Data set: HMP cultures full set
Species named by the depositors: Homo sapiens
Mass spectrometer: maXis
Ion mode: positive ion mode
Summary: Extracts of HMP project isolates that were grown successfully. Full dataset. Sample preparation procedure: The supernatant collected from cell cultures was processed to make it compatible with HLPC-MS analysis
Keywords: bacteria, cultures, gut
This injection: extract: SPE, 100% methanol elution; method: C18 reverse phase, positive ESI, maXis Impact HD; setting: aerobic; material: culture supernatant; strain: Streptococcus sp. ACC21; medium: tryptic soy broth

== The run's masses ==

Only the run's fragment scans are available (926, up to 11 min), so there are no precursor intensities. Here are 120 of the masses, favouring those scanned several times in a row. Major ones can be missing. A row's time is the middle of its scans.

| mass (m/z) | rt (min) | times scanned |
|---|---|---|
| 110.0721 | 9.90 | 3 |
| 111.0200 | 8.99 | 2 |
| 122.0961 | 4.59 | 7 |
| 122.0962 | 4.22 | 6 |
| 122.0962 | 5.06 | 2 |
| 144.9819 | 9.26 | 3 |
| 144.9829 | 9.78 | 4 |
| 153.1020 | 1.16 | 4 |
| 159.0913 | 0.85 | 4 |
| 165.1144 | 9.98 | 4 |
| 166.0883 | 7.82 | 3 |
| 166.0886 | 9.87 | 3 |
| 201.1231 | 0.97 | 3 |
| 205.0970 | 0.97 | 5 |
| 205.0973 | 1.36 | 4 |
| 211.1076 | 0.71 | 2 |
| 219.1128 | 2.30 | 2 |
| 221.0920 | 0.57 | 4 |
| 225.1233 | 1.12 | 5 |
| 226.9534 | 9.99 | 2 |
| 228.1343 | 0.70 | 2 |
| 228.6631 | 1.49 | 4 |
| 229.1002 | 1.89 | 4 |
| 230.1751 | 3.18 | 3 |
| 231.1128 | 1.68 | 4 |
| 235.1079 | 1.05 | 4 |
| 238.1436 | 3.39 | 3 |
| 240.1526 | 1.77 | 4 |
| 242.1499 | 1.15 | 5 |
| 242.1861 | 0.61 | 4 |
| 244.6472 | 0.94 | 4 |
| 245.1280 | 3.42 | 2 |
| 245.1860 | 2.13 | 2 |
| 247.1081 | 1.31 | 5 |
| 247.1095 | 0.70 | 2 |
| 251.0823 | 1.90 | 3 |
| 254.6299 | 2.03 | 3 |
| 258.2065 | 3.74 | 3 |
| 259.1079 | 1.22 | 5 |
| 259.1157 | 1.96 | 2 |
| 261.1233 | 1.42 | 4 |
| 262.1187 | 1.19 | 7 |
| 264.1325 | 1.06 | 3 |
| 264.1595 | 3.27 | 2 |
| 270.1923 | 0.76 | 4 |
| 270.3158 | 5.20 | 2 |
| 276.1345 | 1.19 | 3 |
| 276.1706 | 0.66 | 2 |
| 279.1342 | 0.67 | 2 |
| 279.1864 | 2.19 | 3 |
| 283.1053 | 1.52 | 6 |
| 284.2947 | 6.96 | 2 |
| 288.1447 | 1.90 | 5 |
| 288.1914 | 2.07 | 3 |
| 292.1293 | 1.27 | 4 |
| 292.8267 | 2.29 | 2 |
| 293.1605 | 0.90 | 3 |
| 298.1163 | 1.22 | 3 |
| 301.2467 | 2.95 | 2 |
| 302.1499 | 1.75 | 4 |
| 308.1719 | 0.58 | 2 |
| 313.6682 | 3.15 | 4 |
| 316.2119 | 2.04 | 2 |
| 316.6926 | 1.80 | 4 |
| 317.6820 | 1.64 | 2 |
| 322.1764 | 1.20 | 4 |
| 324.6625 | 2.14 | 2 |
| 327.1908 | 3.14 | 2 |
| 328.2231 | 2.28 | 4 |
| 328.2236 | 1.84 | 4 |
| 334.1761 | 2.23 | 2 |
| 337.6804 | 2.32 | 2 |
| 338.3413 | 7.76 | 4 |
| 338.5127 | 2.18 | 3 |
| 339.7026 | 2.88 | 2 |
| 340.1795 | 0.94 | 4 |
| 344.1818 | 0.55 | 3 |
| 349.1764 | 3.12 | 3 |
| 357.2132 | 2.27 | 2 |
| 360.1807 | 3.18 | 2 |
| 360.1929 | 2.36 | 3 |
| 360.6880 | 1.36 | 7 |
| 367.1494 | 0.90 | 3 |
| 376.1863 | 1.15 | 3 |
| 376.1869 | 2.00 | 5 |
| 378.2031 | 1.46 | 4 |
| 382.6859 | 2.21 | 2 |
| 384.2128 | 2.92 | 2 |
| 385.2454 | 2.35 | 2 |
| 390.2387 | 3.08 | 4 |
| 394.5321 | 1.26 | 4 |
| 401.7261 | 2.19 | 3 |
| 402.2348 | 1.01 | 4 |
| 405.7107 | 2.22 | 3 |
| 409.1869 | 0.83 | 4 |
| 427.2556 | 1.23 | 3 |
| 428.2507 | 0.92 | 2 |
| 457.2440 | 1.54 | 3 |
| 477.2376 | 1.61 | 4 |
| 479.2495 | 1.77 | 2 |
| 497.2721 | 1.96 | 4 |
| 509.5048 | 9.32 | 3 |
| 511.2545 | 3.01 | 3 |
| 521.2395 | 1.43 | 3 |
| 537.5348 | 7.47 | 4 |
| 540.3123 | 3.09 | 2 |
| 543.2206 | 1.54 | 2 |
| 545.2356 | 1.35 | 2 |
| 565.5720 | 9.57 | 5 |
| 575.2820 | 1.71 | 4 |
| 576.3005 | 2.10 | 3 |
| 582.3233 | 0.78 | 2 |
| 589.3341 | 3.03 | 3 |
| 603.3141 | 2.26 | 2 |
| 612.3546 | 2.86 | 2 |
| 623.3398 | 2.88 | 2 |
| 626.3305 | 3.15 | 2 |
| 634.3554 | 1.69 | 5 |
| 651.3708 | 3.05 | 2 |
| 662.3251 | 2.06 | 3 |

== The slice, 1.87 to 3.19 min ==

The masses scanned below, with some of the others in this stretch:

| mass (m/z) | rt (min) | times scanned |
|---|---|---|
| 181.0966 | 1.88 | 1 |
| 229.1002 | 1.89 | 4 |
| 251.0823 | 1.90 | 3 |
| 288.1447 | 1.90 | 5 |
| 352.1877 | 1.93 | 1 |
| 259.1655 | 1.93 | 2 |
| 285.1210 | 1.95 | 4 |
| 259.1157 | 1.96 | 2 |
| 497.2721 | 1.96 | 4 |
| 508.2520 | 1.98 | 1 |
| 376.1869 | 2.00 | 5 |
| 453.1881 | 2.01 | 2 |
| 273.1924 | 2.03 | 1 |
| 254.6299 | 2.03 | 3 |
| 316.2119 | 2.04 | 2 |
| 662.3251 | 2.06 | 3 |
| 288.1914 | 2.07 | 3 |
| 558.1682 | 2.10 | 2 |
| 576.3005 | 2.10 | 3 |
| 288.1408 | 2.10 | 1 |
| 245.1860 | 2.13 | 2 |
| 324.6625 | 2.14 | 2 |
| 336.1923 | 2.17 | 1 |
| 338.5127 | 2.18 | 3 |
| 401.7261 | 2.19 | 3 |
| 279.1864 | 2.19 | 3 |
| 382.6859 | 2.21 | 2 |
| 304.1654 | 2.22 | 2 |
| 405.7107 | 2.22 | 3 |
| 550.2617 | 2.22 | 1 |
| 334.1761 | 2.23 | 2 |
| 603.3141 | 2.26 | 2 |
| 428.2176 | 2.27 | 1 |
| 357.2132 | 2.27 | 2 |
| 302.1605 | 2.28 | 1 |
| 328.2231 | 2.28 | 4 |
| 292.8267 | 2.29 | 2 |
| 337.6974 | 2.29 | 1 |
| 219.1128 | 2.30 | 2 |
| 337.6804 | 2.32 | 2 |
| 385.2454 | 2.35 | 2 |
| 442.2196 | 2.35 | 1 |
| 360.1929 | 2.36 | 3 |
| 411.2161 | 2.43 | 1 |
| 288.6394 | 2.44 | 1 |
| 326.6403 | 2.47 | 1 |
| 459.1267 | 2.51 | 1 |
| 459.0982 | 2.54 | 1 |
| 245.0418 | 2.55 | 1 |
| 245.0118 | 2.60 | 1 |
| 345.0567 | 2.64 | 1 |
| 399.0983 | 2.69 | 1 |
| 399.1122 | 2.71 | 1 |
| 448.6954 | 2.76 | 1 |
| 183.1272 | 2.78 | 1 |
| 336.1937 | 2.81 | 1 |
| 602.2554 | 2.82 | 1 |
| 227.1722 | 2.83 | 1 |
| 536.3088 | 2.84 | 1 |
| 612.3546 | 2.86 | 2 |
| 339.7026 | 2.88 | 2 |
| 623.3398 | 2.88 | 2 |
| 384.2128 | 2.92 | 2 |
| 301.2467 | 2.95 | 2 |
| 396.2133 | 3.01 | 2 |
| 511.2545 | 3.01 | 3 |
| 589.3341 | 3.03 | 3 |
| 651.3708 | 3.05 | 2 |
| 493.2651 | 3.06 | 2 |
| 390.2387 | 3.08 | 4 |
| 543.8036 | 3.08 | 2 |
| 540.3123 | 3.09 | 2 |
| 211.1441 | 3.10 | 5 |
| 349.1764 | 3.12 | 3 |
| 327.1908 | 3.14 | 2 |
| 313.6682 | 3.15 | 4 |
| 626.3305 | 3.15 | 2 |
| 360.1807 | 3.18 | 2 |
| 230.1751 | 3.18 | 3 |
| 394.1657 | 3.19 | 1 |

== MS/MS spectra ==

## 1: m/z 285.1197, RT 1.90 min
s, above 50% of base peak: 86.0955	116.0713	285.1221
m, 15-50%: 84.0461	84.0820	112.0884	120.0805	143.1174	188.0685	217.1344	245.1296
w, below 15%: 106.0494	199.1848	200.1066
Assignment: By mass alone: 120.0805 C8H10N+, 116.0713 C5H10NO2+, 106.0494 C3H8NO3+, 86.0955 C5H12N+.

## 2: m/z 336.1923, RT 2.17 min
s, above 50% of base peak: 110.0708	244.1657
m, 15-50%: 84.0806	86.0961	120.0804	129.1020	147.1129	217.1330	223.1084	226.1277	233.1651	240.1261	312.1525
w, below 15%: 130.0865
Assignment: Tentatively Leu-Phe-Gly, CC(C)CC(N)C(=O)NC(Cc1ccccc1)C(=O)NCC(=O)O or a related isomer (C17H25N3O4, [M+H]+). Class: Polypeptides. A better scan would help confirm this.
Structure candidates for C17H25N3O4 [M+H]+, most likely first: 34% Leu-Phe-Gly, CC(C)CC(N)C(=O)NC(Cc1ccccc1)C(=O)NCC(=O)O | 6% Ile-Phe-Gly, CCC(C)C(N)C(=O)NC(Cc1ccccc1)C(=O)NCC(=O)O | 60% none of these
Peak assignments: 240.1261 = C15H16N2O+• | 233.1651 = C14H21N2O+ | 223.1084 = C11H15N2O3+ | 217.1330 = C13H17N2O+ | 147.1129 = C6H15N2O2+ | 130.0865 = C6H12NO2+ | 129.1020 = C6H13N2O+ | 120.0804 = C8H10N+ | 110.0708 = C5H8N3+ | 86.0961 = C5H12N+ | 84.0806 = C5H10N+

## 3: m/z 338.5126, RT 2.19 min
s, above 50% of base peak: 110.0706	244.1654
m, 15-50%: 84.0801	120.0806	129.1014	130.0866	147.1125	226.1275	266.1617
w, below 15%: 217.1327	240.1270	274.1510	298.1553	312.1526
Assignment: By mass alone: 130.0866 C6H12NO2+, 120.0806 C8H10N+, 84.0801 C5H10N+.

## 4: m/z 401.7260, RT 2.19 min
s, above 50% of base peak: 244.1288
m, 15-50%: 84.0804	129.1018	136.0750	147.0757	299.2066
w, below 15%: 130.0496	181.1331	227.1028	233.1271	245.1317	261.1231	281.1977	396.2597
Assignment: By mass alone: 130.0496 C5H8NO3+, 84.0804 C5H10N+.

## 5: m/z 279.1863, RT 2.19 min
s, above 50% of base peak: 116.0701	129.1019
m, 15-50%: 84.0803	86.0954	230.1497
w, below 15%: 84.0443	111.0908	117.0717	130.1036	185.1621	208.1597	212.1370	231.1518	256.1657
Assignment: Tentative composition C19H23N2+. A better scan would help confirm this. Some main peaks are unassigned, so the spectrum may be mixed.

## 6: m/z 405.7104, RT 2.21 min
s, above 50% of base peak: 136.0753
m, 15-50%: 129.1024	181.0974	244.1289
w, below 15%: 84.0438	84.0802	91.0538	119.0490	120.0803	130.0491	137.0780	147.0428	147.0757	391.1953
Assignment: By mass alone: 130.0491 C5H8NO3+, 129.1024 C6H13N2O+, 120.0803 C8H10N+, 91.0538 C7H7+, 84.0802 C5H10N+, 84.0438 C4H6NO+.

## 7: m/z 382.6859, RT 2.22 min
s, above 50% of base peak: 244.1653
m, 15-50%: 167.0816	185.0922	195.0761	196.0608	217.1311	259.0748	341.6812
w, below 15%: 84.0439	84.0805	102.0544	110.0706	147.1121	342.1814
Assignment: By mass alone: 102.0544 C4H8NO2+, 84.0805 C5H10N+, 84.0439 C4H6NO+.

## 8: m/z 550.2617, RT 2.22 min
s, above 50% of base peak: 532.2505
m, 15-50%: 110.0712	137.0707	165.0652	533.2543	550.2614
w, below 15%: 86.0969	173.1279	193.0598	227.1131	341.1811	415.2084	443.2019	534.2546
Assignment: Mass differences fit H2O to 532.2505. By mass alone: 86.0969 C5H12N+. Tentative formulas, best first: C23H40N3O12+, score 0.11.

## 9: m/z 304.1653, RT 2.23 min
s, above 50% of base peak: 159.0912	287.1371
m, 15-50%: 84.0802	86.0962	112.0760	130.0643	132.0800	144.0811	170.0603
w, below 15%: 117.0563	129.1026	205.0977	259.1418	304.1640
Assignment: Tentatively tryptophylvaline, CC(C)C(NC(=O)C(N)Cc1c[nH]c2ccccc12)C(=O)O or a related isomer (C16H21N3O3, [M+H]+).
Peak assignments: 304.1640 = C16H22N3O3+ (precursor) | 287.1371 = C16H19N2O3+ loss of NH3 | 259.1418 = C15H19N2O2+ loss of CH3NO | 205.0977 = C11H13N2O2+ loss of C5H9NO | 170.0603 = C11H8NO+ | 159.0912 = C10H11N2+ | 144.0811 = C10H10N+ | 132.0800 = C9H10N+ | 130.0643 = C9H8N+ | 129.1026 = C6H13N2O+ | 117.0563 = C8H7N+• | 112.0760 = C6H10NO+ | 86.0962 = C5H12N+ | 84.0802 = C5H10N+

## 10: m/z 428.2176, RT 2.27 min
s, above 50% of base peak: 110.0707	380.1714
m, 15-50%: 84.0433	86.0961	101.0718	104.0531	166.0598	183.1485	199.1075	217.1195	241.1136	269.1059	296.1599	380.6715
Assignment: By mass alone: 86.0961 C5H12N+.

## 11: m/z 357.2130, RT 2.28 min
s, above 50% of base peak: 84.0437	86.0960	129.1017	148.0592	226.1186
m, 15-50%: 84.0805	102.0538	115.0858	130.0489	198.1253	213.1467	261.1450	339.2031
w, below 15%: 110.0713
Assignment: Likely formula C16H28N4O5 ([M+H]+, ion C16H29N4O5+).
Peak assignments: 339.2031 = C16H27N4O4+ loss of H2O | 261.1450 = C11H21N2O5+ loss of C5H8N2 | 226.1186 = C10H16N3O3+ | 213.1467 = C12H21O3+ | 198.1253 = C14H16N+ | 148.0592 = C5H10NO4+ | 130.0489 = C5H8NO3+ | 129.1017 = C6H13N2O+ | 115.0858 = C5H11N2O+ | 110.0713 = C5H8N3+ | 102.0538 = C4H8NO2+ | 86.0960 = C5H12N+ | 84.0805 = C5H10N+ | 84.0437 = C4H6NO+

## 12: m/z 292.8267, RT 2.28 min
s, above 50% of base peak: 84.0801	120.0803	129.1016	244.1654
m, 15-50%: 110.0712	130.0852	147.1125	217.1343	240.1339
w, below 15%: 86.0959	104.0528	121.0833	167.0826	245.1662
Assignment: By mass alone: 86.0959 C5H12N+, 84.0801 C5H10N+.

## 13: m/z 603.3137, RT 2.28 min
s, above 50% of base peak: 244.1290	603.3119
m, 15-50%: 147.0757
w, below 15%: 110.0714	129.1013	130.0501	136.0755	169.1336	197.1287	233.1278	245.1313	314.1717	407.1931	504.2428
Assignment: [M+H]+ of C29H42N6O8; probably CC(C)C(N)C(=O)N1CCCC1C(=O)NC(Cc1ccc(O)cc1)C(=O)N1CCCC1C(=O)NC(CCC(N)=O)C(=O)O or a near isomer. Class: Polypeptides.
Peak assignments: 603.3119 = C29H43N6O8+ (precursor) | 504.2428 = C24H34N5O7+ loss of C5H9NO | 244.1290 = C10H18N3O4+ | 233.1278 = C13H17N2O2+ | 197.1287 = C10H17N2O2+ | 169.1336 = C9H17N2O+ | 147.0757 = C5H11N2O3+ | 136.0755 = C8H10NO+ | 130.0501 = C5H8NO3+ | 129.1013 = C6H13N2O+ | 110.0714 = C5H8N3+

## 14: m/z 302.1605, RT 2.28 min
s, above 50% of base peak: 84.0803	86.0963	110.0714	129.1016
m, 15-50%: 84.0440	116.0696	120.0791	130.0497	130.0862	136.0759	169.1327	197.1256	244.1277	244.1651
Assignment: By mass alone: 136.0759 C8H10NO+, 130.0497 C5H8NO3+, 116.0696 C5H10NO2+, 86.0963 C5H12N+, 84.0803 C5H10N+, 84.0440 C4H6NO+. Tentative formulas, best first: C14H24NO6+, score 0.50.

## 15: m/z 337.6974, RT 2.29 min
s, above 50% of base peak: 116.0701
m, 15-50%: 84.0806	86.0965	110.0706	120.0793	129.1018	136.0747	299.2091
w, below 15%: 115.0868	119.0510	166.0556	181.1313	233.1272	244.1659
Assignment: By mass alone: 116.0701 C5H10NO2+, 115.0868 C5H11N2O+, 86.0965 C5H12N+, 84.0806 C5H10N+.

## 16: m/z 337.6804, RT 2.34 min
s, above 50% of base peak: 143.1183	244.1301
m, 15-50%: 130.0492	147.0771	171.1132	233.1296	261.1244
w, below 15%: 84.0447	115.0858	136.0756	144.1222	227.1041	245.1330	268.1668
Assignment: By mass alone: 130.0492 C5H8NO3+, 84.0447 C4H6NO+.

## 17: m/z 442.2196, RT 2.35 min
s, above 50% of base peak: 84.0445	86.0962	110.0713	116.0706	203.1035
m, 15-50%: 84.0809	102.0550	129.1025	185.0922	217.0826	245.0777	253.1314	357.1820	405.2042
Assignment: By mass alone: 129.1025 C6H13N2O+, 116.0706 C5H10NO2+, 102.0550 C4H8NO2+, 86.0962 C5H12N+, 84.0809 C5H10N+, 84.0445 C4H6NO+.

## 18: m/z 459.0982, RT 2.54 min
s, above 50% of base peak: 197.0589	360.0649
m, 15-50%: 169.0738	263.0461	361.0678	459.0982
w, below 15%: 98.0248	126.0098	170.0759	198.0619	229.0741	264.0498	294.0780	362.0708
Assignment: Tentative formulas, best first: C23H18F3N2O3S+, score 0.60. The first would be C23H17F3N2O3S as [M+H]+.

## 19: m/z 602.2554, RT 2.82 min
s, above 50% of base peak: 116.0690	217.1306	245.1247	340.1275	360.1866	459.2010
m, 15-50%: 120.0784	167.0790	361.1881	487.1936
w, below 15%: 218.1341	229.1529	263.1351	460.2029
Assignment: By mass alone: 116.0690 C5H10NO2+.

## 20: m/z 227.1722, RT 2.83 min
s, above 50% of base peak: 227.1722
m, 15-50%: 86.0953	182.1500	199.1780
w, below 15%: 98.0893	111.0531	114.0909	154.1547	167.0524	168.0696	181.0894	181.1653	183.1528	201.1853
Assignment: Mass differences fit CH3NO to 182.1500. By mass alone: 86.0953 C5H12N+.

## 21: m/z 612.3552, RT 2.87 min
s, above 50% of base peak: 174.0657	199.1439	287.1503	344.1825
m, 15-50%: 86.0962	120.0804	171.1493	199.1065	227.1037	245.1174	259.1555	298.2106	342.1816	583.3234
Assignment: By mass alone: 171.1493 C9H19N2O+, 120.0804 C8H10N+, 86.0962 C5H12N+.

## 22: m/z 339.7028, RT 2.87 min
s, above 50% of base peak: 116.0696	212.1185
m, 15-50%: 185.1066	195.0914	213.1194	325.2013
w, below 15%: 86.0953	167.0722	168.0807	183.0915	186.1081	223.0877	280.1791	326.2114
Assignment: By mass alone: 116.0696 C5H10NO2+, 86.0953 C5H12N+.

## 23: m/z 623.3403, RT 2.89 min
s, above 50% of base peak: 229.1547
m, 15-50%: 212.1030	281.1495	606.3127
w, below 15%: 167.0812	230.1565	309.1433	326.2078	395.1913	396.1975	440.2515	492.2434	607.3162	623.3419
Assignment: Likely formula C29H46N6O9 ([M+H]+, ion C29H47N6O9+).
Peak assignments: 623.3419 = C29H47N6O9+ (precursor) | 606.3127 = C29H44N5O9+ loss of NH3 | 395.1913 = C18H27N4O6+ | 229.1547 = C11H21N2O3+ | 212.1030 = C9H14N3O3+

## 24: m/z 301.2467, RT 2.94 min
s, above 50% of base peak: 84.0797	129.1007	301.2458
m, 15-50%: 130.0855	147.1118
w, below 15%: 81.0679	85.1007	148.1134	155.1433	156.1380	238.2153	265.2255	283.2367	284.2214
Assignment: Tentatively Lys-C10:0, CCCCCCCCCC(=O)NC(CCCCN)C(=O)O (C16H32N2O3, [M+H]+). Class: Carboxylic acids and derivatives.
Structure candidates for C16H32N2O3 [M+H]+, most likely first: 64% Lys-C10:0, CCCCCCCCCC(=O)NC(CCCCN)C(=O)O | 36% none of these
Peak assignments: 301.2458 = C16H33N2O3+ (precursor) | 284.2214 = C16H30NO3+ loss of NH3 | 283.2367 = C16H31N2O2+ loss of H2O | 238.2153 = C15H28NO+ loss of CH5NO2 | 155.1433 = C10H19O+ | 147.1118 = C6H15N2O2+ | 130.0855 = C6H12NO2+ | 129.1007 = C6H13N2O+ | 85.1007 = C6H13+ | 84.0797 = C5H10N+

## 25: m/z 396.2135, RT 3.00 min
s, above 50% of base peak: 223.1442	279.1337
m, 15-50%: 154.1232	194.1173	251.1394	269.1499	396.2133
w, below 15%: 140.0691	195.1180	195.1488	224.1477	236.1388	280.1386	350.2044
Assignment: Likely formula C19H29N3O6 ([M+H]+, ion C19H30N3O6+). Class: Carboxylic acids and derivatives.
Peak assignments: 396.2133 = C19H30N3O6+ (precursor) | 350.2044 = C18H28N3O4+ loss of CH2O2 | 279.1337 = C14H19N2O4+ | 269.1499 = C13H21N2O4+ | 251.1394 = C13H19N2O3+ | 236.1388 = C12H18N3O2+ | 223.1442 = C12H19N2O2+ | 195.1488 = C11H19N2O+ | 194.1173 = C11H16NO2+ | 154.1232 = C9H16NO+ | 140.0691 = C7H10NO2+

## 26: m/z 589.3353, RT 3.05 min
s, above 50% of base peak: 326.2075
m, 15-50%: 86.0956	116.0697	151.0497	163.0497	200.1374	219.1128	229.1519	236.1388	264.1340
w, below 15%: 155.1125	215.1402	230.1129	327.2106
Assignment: Likely formula C29H44N6O7 ([M+H]+, ion C29H45N6O7+).
Peak assignments: 264.1340 = C13H18N3O3+ | 236.1388 = C12H18N3O2+ | 230.1129 = C9H16N3O4+ | 219.1128 = C12H15N2O2+ | 215.1402 = C13H17N3+• | 163.0497 = C8H7N2O2+ | 151.0497 = C7H7N2O2+ | 116.0697 = C5H10NO2+ | 86.0956 = C5H12N+

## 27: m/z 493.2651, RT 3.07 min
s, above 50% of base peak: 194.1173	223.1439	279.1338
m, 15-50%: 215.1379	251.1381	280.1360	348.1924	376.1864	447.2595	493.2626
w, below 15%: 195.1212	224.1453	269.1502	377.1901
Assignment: Likely formula C24H36N4O7 ([M+H]+, ion C24H37N4O7+).
Peak assignments: 493.2626 = C24H37N4O7+ (precursor) | 447.2595 = C23H35N4O5+ loss of CH2O2 | 376.1864 = C19H26N3O5+ | 279.1338 = C14H19N2O4+ | 269.1502 = C13H21N2O4+ | 251.1381 = C13H19N2O3+ | 223.1439 = C12H19N2O2+ | 215.1379 = C10H19N2O3+ | 194.1173 = C11H16NO2+

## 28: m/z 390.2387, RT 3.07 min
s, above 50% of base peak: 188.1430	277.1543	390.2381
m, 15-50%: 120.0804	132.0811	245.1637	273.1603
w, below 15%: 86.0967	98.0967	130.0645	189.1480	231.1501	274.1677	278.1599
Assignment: Tentative composition C21H32N3O4+.
Peak assignments: 390.2381 = C21H32N3O4+ (precursor) | 277.1543 = C15H21N2O3+ | 273.1603 = C16H21N2O2+ | 245.1637 = C15H21N2O+ | 188.1430 = C13H18N+ | 132.0811 = C9H10N+ | 130.0645 = C9H8N+ | 120.0804 = C8H10N+ | 98.0967 = C6H12N+ | 86.0967 = C5H12N+

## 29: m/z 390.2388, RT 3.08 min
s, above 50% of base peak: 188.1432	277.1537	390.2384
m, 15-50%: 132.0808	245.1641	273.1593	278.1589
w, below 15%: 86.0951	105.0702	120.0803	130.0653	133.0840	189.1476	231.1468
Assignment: Tentative composition C21H32N3O4+.
Peak assignments: 390.2384 = C21H32N3O4+ (precursor) | 277.1537 = C15H21N2O3+ | 273.1593 = C16H21N2O2+ | 245.1641 = C15H21N2O+ | 188.1432 = C13H18N+ | 132.0808 = C9H10N+ | 120.0803 = C8H10N+ | 105.0702 = C8H9+ | 86.0951 = C5H12N+

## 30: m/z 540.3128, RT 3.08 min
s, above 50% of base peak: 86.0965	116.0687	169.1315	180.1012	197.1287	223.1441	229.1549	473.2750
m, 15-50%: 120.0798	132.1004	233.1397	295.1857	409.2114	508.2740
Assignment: By mass alone: 120.0798 C8H10N+, 86.0965 C5H12N+.

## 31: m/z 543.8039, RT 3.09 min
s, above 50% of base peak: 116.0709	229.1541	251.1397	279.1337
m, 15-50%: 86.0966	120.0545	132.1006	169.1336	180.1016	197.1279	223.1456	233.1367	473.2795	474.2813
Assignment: By mass alone: 169.1336 C9H17N2O+, 116.0709 C5H10NO2+, 86.0966 C5H12N+.

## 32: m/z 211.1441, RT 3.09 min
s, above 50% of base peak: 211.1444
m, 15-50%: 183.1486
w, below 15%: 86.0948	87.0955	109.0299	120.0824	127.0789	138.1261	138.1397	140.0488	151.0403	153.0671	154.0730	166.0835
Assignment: Likely formula C11H18N2O2 ([M+H]+, ion C11H19N2O2+).

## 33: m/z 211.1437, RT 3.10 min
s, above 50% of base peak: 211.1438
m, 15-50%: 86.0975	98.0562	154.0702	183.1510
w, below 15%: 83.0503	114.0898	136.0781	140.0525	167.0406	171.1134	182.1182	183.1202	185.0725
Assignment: Ion formula C11H19N2O2+; adduct and structure open.

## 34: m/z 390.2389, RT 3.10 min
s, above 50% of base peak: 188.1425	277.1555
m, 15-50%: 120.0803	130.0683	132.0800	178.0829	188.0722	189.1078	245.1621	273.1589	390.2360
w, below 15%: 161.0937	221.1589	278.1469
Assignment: Tentative composition C21H32N3O4+. A better scan would help confirm this.
Peak assignments: 390.2360 = C21H32N3O4+ (precursor) | 278.1469 = C14H20N3O3+ | 273.1589 = C16H21N2O2+ | 245.1621 = C15H21N2O+ | 188.1425 = C13H18N+ | 161.0937 = C9H11N3+• | 132.0800 = C9H10N+ | 120.0803 = C8H10N+

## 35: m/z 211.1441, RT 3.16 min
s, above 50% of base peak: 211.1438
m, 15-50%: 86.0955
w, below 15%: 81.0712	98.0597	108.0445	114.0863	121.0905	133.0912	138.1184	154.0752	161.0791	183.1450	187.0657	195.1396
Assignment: Tentatively Cyclo(proline-leucine), CC(C)CC1NC(=O)C2CCCN2C1=O or a related isomer (C11H18N2O2, [M+H]+).

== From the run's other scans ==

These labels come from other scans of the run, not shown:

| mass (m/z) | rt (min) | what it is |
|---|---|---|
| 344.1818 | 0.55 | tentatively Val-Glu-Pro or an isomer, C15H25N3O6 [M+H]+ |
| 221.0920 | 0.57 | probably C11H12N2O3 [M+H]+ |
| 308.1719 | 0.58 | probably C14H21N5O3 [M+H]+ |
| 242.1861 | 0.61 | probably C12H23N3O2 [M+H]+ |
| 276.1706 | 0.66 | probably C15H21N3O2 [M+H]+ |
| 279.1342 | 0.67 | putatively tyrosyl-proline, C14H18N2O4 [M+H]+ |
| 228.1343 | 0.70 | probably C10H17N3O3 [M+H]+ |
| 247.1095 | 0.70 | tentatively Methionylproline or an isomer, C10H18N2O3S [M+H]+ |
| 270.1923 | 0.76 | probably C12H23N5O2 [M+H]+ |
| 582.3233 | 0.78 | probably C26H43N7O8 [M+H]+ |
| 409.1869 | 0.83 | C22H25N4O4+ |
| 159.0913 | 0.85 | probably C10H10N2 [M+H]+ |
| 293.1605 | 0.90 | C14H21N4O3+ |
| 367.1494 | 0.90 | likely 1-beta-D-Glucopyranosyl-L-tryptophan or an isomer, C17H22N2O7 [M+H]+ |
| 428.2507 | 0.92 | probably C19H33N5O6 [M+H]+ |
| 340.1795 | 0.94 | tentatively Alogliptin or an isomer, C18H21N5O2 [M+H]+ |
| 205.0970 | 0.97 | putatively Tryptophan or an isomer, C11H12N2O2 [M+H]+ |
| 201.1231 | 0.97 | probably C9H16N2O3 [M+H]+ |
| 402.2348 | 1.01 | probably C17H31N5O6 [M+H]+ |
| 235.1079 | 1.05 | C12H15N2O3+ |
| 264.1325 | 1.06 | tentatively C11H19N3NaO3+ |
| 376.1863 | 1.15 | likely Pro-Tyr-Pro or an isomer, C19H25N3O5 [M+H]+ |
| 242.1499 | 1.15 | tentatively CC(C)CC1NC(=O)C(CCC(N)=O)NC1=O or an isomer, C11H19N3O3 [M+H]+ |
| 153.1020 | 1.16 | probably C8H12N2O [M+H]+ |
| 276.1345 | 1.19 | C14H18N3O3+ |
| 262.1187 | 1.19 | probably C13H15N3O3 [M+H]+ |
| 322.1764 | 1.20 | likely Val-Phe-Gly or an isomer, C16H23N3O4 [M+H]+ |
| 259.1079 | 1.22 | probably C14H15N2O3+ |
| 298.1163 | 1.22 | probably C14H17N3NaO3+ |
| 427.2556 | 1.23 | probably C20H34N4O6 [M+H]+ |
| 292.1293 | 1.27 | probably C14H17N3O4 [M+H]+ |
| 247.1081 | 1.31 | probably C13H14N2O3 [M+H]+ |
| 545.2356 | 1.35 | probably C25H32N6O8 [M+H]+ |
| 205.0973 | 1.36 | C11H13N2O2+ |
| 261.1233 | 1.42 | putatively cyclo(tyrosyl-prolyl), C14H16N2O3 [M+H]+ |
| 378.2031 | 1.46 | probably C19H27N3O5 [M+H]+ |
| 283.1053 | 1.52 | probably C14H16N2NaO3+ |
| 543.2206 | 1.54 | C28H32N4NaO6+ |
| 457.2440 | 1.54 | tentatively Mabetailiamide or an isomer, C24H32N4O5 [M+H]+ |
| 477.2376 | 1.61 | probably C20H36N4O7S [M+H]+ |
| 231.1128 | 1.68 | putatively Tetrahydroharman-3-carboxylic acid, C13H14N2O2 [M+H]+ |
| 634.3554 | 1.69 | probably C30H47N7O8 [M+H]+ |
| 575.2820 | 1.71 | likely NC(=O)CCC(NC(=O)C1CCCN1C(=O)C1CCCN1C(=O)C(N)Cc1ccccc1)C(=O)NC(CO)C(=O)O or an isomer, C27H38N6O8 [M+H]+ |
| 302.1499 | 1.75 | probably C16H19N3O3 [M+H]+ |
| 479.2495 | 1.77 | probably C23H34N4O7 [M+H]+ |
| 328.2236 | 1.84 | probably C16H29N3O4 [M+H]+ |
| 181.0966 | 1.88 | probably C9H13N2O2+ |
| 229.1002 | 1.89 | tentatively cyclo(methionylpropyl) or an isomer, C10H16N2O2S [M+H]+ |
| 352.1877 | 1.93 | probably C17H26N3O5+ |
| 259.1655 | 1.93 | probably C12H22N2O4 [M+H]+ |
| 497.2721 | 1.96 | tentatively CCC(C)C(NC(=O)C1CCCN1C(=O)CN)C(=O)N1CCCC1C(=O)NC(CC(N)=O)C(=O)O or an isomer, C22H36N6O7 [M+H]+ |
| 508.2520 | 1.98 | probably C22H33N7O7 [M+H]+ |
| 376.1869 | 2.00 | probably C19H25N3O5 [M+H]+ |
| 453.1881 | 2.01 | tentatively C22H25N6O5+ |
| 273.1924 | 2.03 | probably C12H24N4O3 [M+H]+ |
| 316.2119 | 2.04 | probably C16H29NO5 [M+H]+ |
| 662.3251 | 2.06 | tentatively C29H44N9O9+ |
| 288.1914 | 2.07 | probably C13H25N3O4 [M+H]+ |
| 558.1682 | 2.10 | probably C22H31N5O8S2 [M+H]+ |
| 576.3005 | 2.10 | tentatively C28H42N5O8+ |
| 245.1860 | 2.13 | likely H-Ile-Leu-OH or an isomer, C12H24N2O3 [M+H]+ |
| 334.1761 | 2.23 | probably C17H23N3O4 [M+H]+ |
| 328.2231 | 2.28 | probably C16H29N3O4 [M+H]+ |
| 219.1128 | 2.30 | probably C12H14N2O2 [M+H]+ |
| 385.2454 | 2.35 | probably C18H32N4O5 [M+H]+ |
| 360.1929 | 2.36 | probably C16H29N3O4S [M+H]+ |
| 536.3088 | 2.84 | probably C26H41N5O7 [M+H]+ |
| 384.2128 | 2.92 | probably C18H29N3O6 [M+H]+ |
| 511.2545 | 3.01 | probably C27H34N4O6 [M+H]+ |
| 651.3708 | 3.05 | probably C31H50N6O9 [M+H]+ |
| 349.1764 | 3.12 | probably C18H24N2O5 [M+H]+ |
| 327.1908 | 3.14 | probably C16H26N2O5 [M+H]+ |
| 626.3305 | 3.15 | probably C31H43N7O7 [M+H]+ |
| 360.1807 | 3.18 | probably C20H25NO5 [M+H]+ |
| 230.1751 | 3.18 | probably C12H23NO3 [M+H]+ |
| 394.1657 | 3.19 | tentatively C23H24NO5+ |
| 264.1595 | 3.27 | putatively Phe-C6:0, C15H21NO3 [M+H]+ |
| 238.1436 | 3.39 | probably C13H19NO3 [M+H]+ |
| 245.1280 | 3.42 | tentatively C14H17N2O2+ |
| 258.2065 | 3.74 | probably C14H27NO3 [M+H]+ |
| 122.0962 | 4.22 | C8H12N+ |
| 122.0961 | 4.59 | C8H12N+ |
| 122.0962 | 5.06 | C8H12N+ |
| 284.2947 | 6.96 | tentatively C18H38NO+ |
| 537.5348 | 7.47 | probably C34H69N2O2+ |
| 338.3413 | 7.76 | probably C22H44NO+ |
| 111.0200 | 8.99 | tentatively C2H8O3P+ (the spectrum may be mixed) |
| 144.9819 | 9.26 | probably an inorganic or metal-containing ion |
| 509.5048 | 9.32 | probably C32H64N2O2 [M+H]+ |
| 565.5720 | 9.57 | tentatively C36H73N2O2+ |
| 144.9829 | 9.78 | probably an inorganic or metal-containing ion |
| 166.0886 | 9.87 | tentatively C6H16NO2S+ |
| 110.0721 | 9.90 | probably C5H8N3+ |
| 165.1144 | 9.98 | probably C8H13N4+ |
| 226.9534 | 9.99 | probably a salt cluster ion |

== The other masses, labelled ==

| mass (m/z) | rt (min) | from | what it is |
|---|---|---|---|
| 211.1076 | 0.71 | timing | probably [M+H-NH3]+ of the molecule that gives 228.1343 (C10H17N3O3) |
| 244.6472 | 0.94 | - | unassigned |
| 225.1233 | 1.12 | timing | probably [M+H-NH3]+ of the molecule that gives 242.1499 (tentatively CC(C)CC1NC(=O)C(CCC(N)=O)NC1=O or an isomer) |
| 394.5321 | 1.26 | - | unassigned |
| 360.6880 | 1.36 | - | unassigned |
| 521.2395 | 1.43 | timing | probably [2M+H]+ of the molecule that gives 261.1233 (putatively cyclo(tyrosyl-prolyl)) |
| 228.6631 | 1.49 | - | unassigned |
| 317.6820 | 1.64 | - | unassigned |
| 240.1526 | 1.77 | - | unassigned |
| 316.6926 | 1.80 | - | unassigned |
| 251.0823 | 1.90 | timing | probably [M+Na]+ of the molecule that gives 229.1002 (tentatively cyclo(methionylpropyl) or an isomer) |
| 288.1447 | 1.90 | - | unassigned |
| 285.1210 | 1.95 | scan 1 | unassigned |
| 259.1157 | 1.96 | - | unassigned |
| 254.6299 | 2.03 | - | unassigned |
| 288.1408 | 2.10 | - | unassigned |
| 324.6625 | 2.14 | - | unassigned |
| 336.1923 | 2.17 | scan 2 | tentatively Leu-Phe-Gly or an isomer, C17H25N3O4 [M+H]+ |
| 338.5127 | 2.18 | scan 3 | unassigned |
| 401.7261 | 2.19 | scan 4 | unassigned |
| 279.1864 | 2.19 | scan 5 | tentatively C19H23N2+ (the spectrum may be mixed) |
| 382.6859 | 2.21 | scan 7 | unassigned |
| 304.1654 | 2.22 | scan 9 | tentatively tryptophylvaline or an isomer, C16H21N3O3 [M+H]+ |
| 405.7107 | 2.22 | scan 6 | unassigned |
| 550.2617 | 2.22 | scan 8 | unassigned |
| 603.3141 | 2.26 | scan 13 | likely CC(C)C(N)C(=O)N1CCCC1C(=O)NC(Cc1ccc(O)cc1)C(=O)N1CCCC1C(=O)NC(CCC(N)=O)C(=O)O or an isomer, C29H42N6O8 [M+H]+ |
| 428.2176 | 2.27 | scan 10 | unassigned |
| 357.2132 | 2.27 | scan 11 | probably C16H28N4O5 [M+H]+ |
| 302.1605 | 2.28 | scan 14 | unassigned |
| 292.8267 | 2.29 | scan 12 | unassigned |
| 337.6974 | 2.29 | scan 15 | unassigned |
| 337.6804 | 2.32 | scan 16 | unassigned |
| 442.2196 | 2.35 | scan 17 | unassigned |
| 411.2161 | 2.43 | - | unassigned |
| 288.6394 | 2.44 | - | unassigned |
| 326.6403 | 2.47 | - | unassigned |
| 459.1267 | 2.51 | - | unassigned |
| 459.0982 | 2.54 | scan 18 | unassigned |
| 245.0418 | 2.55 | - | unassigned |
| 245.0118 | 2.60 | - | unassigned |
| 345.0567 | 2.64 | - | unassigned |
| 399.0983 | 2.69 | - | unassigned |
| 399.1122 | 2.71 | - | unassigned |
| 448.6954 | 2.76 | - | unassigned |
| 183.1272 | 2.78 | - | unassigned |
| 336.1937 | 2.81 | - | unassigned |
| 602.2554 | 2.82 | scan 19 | unassigned |
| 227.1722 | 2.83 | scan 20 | unassigned |
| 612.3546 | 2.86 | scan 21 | unassigned |
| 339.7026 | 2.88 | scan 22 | unassigned |
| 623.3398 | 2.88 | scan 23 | probably C29H46N6O9 [M+H]+ |
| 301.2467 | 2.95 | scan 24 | tentatively Lys-C10:0, C16H32N2O3 [M+H]+ |
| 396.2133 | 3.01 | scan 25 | probably C19H29N3O6 [M+H]+ |
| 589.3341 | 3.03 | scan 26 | probably C29H44N6O7 [M+H]+ |
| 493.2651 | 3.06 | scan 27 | probably C24H36N4O7 [M+H]+ |
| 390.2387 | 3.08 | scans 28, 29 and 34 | tentatively C21H32N3O4+ |
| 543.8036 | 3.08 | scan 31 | unassigned |
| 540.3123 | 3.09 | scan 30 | unassigned |
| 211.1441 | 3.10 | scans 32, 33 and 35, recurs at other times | tentatively Cyclo(proline-leucine) or an isomer, C11H18N2O2 [M+H]+ (perhaps background, or a peak's tail) |
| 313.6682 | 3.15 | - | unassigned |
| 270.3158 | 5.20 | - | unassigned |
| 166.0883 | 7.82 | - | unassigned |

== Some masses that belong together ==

- At 0.70 min, 2 masses probably come from one molecule, C10H17N3O3: 228.1343 [M+H]+ and 211.1076 [M+H-NH3]+.
- At 1.15 min, 2 masses probably come from one molecule, tentatively CC(C)CC1NC(=O)C(CCC(N)=O)NC1=O or an isomer (C11H19N3O3): 242.1499 [M+H]+ and 225.1233 [M+H-NH3]+.
- At 1.42 min, 2 masses probably come from one molecule, putatively cyclo(tyrosyl-prolyl) (C14H16N2O3): 261.1233 [M+H]+ and 521.2395 [2M+H]+.
- At 1.89 min, 2 masses probably come from one molecule, tentatively cyclo(methionylpropyl) or an isomer (C10H16N2O2S): 229.1002 [M+H]+ and 251.0823 [M+Na]+.